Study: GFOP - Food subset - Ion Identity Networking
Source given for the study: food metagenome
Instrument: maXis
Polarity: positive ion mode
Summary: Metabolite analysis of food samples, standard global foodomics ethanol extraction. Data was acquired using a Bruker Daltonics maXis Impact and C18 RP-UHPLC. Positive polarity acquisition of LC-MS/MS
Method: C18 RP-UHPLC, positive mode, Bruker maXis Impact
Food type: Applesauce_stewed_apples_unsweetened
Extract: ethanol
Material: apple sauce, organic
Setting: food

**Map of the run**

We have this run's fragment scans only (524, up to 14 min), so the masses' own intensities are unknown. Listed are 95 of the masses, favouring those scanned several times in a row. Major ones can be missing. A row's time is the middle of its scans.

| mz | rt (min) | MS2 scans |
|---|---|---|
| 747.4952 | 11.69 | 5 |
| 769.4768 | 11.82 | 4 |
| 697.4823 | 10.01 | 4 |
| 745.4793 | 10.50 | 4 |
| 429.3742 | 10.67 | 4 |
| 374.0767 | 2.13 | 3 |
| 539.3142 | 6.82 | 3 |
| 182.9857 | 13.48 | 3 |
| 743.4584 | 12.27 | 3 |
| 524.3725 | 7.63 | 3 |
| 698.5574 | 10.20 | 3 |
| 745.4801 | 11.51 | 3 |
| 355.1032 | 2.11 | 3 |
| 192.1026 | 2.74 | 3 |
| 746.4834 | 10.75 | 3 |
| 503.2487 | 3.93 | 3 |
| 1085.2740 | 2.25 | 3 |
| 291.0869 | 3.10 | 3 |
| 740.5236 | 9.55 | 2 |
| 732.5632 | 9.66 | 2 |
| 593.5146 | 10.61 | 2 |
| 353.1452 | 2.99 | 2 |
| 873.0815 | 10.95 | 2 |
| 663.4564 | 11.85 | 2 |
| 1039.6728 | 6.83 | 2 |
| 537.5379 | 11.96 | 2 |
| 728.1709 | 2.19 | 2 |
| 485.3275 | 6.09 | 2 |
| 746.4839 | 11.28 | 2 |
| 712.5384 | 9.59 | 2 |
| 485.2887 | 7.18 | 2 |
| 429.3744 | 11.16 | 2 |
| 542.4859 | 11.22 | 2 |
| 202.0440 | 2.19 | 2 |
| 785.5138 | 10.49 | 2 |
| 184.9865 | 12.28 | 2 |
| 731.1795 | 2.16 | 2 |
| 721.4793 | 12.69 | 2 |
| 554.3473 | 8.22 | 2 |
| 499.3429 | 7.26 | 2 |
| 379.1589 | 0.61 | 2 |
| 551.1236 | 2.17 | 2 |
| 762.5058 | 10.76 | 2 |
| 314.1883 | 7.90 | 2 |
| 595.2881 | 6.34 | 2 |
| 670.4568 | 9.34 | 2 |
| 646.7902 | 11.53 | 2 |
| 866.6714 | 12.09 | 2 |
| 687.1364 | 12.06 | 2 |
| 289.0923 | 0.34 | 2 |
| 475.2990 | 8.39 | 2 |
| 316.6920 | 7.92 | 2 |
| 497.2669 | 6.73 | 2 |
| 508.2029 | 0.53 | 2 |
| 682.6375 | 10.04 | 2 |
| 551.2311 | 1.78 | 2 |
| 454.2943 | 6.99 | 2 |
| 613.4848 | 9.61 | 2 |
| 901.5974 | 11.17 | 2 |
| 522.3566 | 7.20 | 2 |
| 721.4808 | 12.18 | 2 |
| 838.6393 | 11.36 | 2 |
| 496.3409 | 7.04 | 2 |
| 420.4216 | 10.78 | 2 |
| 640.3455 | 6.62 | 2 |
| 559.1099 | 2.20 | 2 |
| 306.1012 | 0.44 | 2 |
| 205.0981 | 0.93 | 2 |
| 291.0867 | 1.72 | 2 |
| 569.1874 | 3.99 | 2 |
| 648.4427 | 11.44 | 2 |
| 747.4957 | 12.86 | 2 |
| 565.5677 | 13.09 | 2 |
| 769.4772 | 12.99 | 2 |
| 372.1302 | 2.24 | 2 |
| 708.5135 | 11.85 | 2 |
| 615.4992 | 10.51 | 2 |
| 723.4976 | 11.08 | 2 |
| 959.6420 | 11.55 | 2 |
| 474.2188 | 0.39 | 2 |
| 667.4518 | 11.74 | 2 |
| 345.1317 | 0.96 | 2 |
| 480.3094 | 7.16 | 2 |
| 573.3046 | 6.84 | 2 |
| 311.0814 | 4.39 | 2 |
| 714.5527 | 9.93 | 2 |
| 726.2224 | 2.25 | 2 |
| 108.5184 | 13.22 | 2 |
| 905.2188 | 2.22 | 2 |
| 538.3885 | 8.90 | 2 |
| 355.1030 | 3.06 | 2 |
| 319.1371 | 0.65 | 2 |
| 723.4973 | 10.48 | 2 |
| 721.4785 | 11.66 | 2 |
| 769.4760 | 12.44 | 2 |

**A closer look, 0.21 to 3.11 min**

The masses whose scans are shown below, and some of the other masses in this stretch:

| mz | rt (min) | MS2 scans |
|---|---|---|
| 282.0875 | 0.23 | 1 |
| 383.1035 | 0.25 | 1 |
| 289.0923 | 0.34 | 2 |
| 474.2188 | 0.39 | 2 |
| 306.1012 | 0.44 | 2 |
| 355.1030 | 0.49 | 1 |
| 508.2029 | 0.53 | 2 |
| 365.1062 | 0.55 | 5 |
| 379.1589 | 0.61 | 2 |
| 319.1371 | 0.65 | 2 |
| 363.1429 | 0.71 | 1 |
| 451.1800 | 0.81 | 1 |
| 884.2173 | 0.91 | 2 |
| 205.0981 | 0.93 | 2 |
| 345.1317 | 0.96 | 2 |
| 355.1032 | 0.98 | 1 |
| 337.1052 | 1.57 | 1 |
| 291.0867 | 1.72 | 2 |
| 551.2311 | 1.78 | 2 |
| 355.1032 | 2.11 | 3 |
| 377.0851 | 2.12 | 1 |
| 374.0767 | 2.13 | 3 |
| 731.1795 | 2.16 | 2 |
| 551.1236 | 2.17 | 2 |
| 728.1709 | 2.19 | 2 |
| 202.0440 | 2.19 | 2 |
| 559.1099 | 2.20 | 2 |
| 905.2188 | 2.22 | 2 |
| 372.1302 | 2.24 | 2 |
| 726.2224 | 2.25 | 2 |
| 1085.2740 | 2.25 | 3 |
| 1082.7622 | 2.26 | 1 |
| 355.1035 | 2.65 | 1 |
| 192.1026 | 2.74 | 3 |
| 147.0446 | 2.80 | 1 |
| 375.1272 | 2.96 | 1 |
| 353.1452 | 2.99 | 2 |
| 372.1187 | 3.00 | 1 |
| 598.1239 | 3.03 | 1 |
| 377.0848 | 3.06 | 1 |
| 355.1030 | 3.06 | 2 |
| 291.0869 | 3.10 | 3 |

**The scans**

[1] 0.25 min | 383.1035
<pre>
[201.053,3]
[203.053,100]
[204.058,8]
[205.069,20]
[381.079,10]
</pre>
Tentative formulas, best first: C15H19N4O6S+ 0.16.

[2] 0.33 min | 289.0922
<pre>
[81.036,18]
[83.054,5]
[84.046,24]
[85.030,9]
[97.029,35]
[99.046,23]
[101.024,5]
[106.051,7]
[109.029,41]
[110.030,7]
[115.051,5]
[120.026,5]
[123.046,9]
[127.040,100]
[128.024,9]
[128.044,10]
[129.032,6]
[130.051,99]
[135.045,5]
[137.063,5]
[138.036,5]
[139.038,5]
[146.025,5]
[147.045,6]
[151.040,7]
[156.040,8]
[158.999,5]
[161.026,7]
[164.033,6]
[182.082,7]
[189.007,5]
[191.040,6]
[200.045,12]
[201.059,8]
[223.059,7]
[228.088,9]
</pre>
Ion formula probably C12H17O8+. A better scan would help confirm this.
Annotated peaks:
- m/z 85.030 C4H5O2+
- m/z 97.029 C5H5O2+ loss of C7H12O6
- m/z 101.024 C4H5O3+ loss of C8H12O5
- m/z 109.029 C6H5O2+ loss of C6H12O6
- m/z 127.040 C6H7O3+ loss of C6H10O5
- m/z 135.045 C8H7O2+ loss of C4H10O6
- m/z 147.045 C9H7O2+
- m/z 151.040 C8H7O3+ loss of C4H10O5

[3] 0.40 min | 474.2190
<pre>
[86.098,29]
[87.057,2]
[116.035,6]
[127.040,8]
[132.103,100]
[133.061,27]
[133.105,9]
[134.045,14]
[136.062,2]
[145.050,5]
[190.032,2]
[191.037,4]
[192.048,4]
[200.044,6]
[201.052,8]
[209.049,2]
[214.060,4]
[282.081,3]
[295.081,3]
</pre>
Fragments with one fitting formula: 132.103 C6H14NO2+, 127.040 C6H7O3+, 116.035 C4H6NO3+.

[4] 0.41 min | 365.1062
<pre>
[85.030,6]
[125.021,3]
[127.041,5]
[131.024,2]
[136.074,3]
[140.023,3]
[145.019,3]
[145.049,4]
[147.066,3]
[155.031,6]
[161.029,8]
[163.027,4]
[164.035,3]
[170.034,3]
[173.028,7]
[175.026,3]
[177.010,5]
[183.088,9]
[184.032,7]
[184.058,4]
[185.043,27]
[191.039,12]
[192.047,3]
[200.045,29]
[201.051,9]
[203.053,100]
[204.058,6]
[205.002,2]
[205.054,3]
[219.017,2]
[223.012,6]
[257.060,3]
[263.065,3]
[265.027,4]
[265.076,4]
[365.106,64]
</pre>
C12H22NaO11+; most likely C12H22O11 as [M+Na]+. No structure assigned.

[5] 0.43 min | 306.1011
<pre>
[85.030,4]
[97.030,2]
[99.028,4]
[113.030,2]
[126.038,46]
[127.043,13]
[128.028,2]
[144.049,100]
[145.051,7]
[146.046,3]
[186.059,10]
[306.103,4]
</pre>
C12H20NO6S+; most likely C12H19NO6S as [M+H]+. No structure assigned.
Annotated peaks:
- m/z 126.038 C6H8NS+ loss of C6H12O6
- m/z 144.049 C6H10NOS+ loss of C6H10O5
- m/z 186.059 C8H12NO2S+ loss of C4H8O4
- m/z 306.103 C12H20NO6S+ (precursor)
Chance of each structure for C12H19NO6S [M+H]+:
- 0.21 Cc1ncsc1CCOC1OC(CO)C(O)C(O)C1O (in silico)
- 0.03 Cc1csc(CCOC2OC(CO)C(O)C(O)C2O)n1
- 0.76 something else

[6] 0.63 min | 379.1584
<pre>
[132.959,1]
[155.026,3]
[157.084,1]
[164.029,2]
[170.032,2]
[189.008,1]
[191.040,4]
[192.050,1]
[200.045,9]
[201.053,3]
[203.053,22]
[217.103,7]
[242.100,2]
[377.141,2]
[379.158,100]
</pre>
Ion formula probably C14H28NaO10+. A better scan would help confirm this.
Annotated peaks:
- m/z 157.084 C6H14NaO3+
- m/z 203.053 C6H12NaO6+ loss of C8H16O4
- m/z 379.158 C14H28NaO10+ (precursor)
Chance of each structure for C14H28O10 [M+Na]+:
- 0.16 CCC(O)C(O)C(OC1OC(CO)C(O)C(O)C1O)C(CO)OC
- 0.05 CCC(O)C(O)C(O)C(O)CCOC1OC(CO)C(O)C(O)C1O
- 0.04 OCCOCCOCCOCCOC1OC(CO)C(O)C(O)C1O
- 0.03 COC(C(O)CO)C(C)C(O)COC1OC(CO)C(O)C(O)C1O
- 0.03 CCCC(O)C(O)C(OC1OC(CO)C(O)C(O)C1O)C(O)CO
- 0.69 something else

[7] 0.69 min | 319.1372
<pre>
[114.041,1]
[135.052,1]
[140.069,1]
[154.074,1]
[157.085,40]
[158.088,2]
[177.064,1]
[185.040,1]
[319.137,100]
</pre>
Ion formula C12H24NaO8+; adduct and structure open.
Annotated peaks:
- m/z 157.085 C6H14NaO3+ loss of C6H10O5
- m/z 319.137 C12H24NaO8+ (precursor)

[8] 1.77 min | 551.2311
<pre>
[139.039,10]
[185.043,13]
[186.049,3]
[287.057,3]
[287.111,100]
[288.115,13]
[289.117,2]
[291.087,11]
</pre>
Ion formula probably C22H40NaO14+.

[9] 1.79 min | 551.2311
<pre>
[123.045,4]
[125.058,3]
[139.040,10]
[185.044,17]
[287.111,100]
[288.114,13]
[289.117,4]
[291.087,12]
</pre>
Ion formula probably C22H40NaO14+.

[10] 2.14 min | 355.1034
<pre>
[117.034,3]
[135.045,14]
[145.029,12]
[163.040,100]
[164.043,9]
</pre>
Putatively Chlorogenic Acid (C16H18O9, [M+H]+): O=C(C=Cc1ccc(O)c(O)c1)OC1CC(O)(C(=O)O)CC(O)C1O Alternative with the same formula: Cryptochlorogenic acid (O=C(C=Cc1ccc(O)c(O)c1)OC1C(O)CC(O)(C(=O)O)CC1O). Belongs to Organic oxygen compounds / Organooxygen compounds.
Annotated peaks:
- m/z 117.034 C8H5O+
- m/z 135.045 C8H7O2+
- m/z 145.029 C9H5O2+
- m/z 163.040 C9H7O3+ loss of C7H12O6

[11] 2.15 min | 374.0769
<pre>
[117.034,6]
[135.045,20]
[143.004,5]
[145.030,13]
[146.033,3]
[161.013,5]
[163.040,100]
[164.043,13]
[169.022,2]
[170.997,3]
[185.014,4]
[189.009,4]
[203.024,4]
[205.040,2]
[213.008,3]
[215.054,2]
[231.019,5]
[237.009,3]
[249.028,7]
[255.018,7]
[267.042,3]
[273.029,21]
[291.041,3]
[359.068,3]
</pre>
Unassigned.

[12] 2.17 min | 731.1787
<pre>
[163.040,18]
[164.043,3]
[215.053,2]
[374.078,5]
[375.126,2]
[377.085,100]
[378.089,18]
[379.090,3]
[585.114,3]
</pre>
Elutes with scan 10, and together they fit one molecule, C16H18O9, as [M+H]+ there and [2M+Na]+ here. So this ion is probably C32H36NaO18+.
Annotated peaks:
- m/z 163.040 C9H7O3+
- m/z 377.085 C16H18NaO9+

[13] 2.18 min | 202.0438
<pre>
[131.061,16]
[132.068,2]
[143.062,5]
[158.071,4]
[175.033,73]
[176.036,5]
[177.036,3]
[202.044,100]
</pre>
Neutral formula C10H7N3S ([M+H]+); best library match Thiabendazole, SMILES c1ccc2[nH]c(-c3cscn3)nc2c1. Class: Organoheterocyclic compounds / Benzimidazoles.
Annotated peaks:
- m/z 131.061 C8H7N2+ loss of C2HNS
- m/z 143.062 C9H7N2+ loss of CHNS
- m/z 158.071 C9H8N3+ loss of CS
- m/z 175.033 C9H7N2S+ loss of HCN
- m/z 202.044 C10H8N3S+ (precursor)

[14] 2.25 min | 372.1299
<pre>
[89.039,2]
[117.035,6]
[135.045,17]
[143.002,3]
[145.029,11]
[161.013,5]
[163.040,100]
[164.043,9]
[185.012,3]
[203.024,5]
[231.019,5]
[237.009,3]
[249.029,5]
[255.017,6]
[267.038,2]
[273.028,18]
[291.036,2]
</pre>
C16H22NO9+; most likely C16H18O9 as [M+NH4]+. No structure assigned. Class: Cinnamic acids and derivatives.
Annotated peaks:
- m/z 117.035 C8H5O+
- m/z 135.045 C8H7O2+
- m/z 145.029 C9H5O2+
- m/z 163.040 C9H7O3+
Chance of each structure for C16H18O9 [M+NH4]+:
- 0.10 Chlorogenic Acid, O=C(C=Cc1ccc(O)c(O)c1)OC1CC(O)(C(=O)O)CC(O)C1O
- 0.90 something else

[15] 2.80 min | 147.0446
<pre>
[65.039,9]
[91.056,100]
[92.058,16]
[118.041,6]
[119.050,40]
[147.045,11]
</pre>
Ion formula C9H7O2+; adduct and structure open.
Annotated peaks:
- m/z 65.039 C5H5+ loss of C4H2O2
- m/z 91.056 C7H7+ loss of C2O2
- m/z 119.050 C8H7O+ loss of CO
- m/z 147.045 C9H7O2+ (precursor)

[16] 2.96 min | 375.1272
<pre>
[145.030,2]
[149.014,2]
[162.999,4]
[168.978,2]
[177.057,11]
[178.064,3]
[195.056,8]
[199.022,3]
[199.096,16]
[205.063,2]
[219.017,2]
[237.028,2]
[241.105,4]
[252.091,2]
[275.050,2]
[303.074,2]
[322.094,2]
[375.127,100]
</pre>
C14H24NaO10+; most likely C14H24O10 as [M+Na]+. No structure assigned.
Annotated peaks:
- m/z 145.030 C9H5O2+
- m/z 177.057 C10H9O3+
- m/z 178.064 C10H10O3+•
- m/z 199.022 C6H8NaO6+ loss of C8H16O4
- m/z 199.096 C8H16NaO4+ loss of C6H8O6
- m/z 375.127 C14H24NaO10+ (precursor)

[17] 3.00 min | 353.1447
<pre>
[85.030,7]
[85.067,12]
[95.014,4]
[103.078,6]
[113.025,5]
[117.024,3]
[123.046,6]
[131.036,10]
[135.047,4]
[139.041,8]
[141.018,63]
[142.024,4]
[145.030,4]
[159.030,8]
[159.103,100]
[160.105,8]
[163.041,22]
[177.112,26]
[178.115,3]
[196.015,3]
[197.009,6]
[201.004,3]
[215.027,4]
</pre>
Comes out with scan 16, and the two masses fit one molecule, C14H24O10, as [M+Na]+ there and [M+H]+ here. That would make the ion C14H25O10+.
Annotated peaks:
- m/z 85.030 C4H5O2+
- m/z 95.014 C5H3O2+
- m/z 113.025 C5H5O3+
- m/z 123.046 C7H7O2+
- m/z 139.041 C7H7O3+
- m/z 141.018 C6H5O4+
- m/z 159.030 C6H7O5+ loss of C8H18O5
- m/z 159.103 C8H15O3+ loss of C6H10O7
- m/z 163.041 C9H7O3+
- m/z 177.112 C8H17O4+ loss of C6H8O6

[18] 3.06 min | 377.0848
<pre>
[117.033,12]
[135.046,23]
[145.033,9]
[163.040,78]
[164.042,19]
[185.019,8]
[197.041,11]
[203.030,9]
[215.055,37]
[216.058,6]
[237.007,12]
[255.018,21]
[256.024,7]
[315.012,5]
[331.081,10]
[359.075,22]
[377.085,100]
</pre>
[M+Na]+ of C16H18O9; probably Chlorogenic Acid, O=C(C=Cc1ccc(O)c(O)c1)OC1CC(O)(C(=O)O)CC(O)C1O or a near isomer. A better scan would help confirm this.
Annotated peaks:
- m/z 117.033 C8H5O+
- m/z 135.046 C8H7O2+
- m/z 163.040 C9H7O3+
- m/z 331.081 C15H16NaO7+ loss of CH2O2
- m/z 359.075 C16H16NaO8+ loss of H2O
- m/z 377.085 C16H18NaO9+ (precursor)
Chance of each structure for C16H18O9 [M+Na]+:
- 0.37 Chlorogenic Acid, O=C(C=Cc1ccc(O)c(O)c1)OC1CC(O)(C(=O)O)CC(O)C1O
- 0.13 Cryptochlorogenic acid, O=C(C=Cc1ccc(O)c(O)c1)OC1C(O)CC(O)(C(=O)O)CC1O
- 0.08 1-Caffeoylquinic acid, O=C(C=Cc1ccc(O)c(O)c1)OC1(C(=O)O)CC(O)C(O)C(O)C1
- 0.04 O=COC1(O)CC(O)C(OC(=O)C=Cc2ccc(O)c(O)c2)C(O)C1
- 0.03 O=C(C=Cc1ccc(O)c(O)c1)OC1CC(O)C(O)CC1(O)C(=O)O
- 0.35 something else

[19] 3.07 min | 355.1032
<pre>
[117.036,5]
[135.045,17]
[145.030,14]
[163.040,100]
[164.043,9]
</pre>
Comes out with scan 18, and the two masses fit one molecule, C16H18O9, as [M+Na]+ there and [M+H]+ here. C16H18O9, seen as [M+H]+. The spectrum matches Chlorogenic Acid, O(C(=O)C=Cc1ccc(O)c(O)c1)C1CC(O)(C(=O)O)CC(O)C1O (MSI level 2). The spectrum does not separate it from Cryptochlorogenic acid (O=C(C=Cc1ccc(O)c(O)c1)OC1C(O)CC(O)(C(=O)O)CC1O).
Annotated peaks:
- m/z 135.045 C8H7O2+
- m/z 145.030 C9H5O2+
- m/z 163.040 C9H7O3+ loss of C7H12O6

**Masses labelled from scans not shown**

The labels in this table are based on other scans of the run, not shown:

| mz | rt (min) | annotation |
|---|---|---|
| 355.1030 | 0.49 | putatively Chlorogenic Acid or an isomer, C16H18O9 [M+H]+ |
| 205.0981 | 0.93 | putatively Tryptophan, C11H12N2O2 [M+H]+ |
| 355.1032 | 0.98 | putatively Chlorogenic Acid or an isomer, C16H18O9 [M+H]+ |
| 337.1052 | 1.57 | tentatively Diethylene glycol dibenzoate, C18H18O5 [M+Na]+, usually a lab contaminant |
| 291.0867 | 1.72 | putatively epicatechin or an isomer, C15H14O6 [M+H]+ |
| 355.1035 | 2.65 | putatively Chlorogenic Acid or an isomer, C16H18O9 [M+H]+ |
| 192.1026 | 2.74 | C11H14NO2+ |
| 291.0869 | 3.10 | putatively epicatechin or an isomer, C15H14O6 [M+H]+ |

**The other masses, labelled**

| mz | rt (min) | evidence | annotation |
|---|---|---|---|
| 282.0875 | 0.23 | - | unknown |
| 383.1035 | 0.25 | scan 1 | unknown |
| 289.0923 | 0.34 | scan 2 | tentatively C12H17O8+ |
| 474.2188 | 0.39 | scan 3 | unknown |
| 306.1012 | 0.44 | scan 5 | probably C12H19NO6S [M+H]+ |
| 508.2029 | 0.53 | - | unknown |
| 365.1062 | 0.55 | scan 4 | probably C12H22O11 [M+Na]+ |
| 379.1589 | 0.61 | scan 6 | tentatively C14H28NaO10+ |
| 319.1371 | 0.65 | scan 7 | C12H24NaO8+ |
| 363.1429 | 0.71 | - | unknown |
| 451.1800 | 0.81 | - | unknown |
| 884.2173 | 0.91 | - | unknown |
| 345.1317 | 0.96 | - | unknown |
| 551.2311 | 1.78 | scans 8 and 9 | tentatively C22H40NaO14+ |
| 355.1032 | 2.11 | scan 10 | putatively Chlorogenic Acid or an isomer, C16H18O9 [M+H]+ |
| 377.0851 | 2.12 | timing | probably [M+Na]+ of the molecule that gives 355.1032 (putatively Chlorogenic Acid or an isomer) |
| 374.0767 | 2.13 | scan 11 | unknown |
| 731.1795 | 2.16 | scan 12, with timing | probably [2M+Na]+ of the molecule that gives 355.1032 (putatively Chlorogenic Acid or an isomer) |
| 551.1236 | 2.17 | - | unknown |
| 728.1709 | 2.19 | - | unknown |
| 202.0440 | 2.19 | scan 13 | putatively Thiabendazole, C10H7N3S [M+H]+ |
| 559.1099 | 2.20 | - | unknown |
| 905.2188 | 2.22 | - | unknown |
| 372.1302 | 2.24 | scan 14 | probably C16H18O9 [M+NH4]+ |
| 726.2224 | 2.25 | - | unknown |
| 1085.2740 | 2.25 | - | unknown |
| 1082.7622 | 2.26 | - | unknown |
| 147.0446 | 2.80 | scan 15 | C9H7O2+ |
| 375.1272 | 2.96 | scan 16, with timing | probably [M+Na]+ of the molecule that gives 353.1452 (C14H24O10) |
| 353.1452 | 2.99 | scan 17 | probably C14H24O10 [M+H]+ |
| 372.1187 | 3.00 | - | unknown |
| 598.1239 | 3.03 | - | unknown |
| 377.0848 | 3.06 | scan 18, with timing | probably [M+Na]+ of the molecule that gives 355.1030 (putatively Chlorogenic Acid or an isomer) |
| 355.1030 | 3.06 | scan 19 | putatively Chlorogenic Acid or an isomer, C16H18O9 [M+H]+ |

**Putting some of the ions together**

- At 2.11 min, 3 masses probably come from one molecule, putatively Chlorogenic Acid or an isomer (C16H18O9): 355.1032 [M+H]+, 377.0851 [M+Na]+ and 731.1795 [2M+Na]+.
- At 2.99 min, 2 masses probably come from one molecule, C14H24O10: 353.1452 [M+H]+ and 375.1272 [M+Na]+.
- At 3.06 min, 2 masses probably come from one molecule, putatively Chlorogenic Acid or an isomer (C16H18O9): 355.1030 [M+H]+ and 377.0848 [M+Na]+.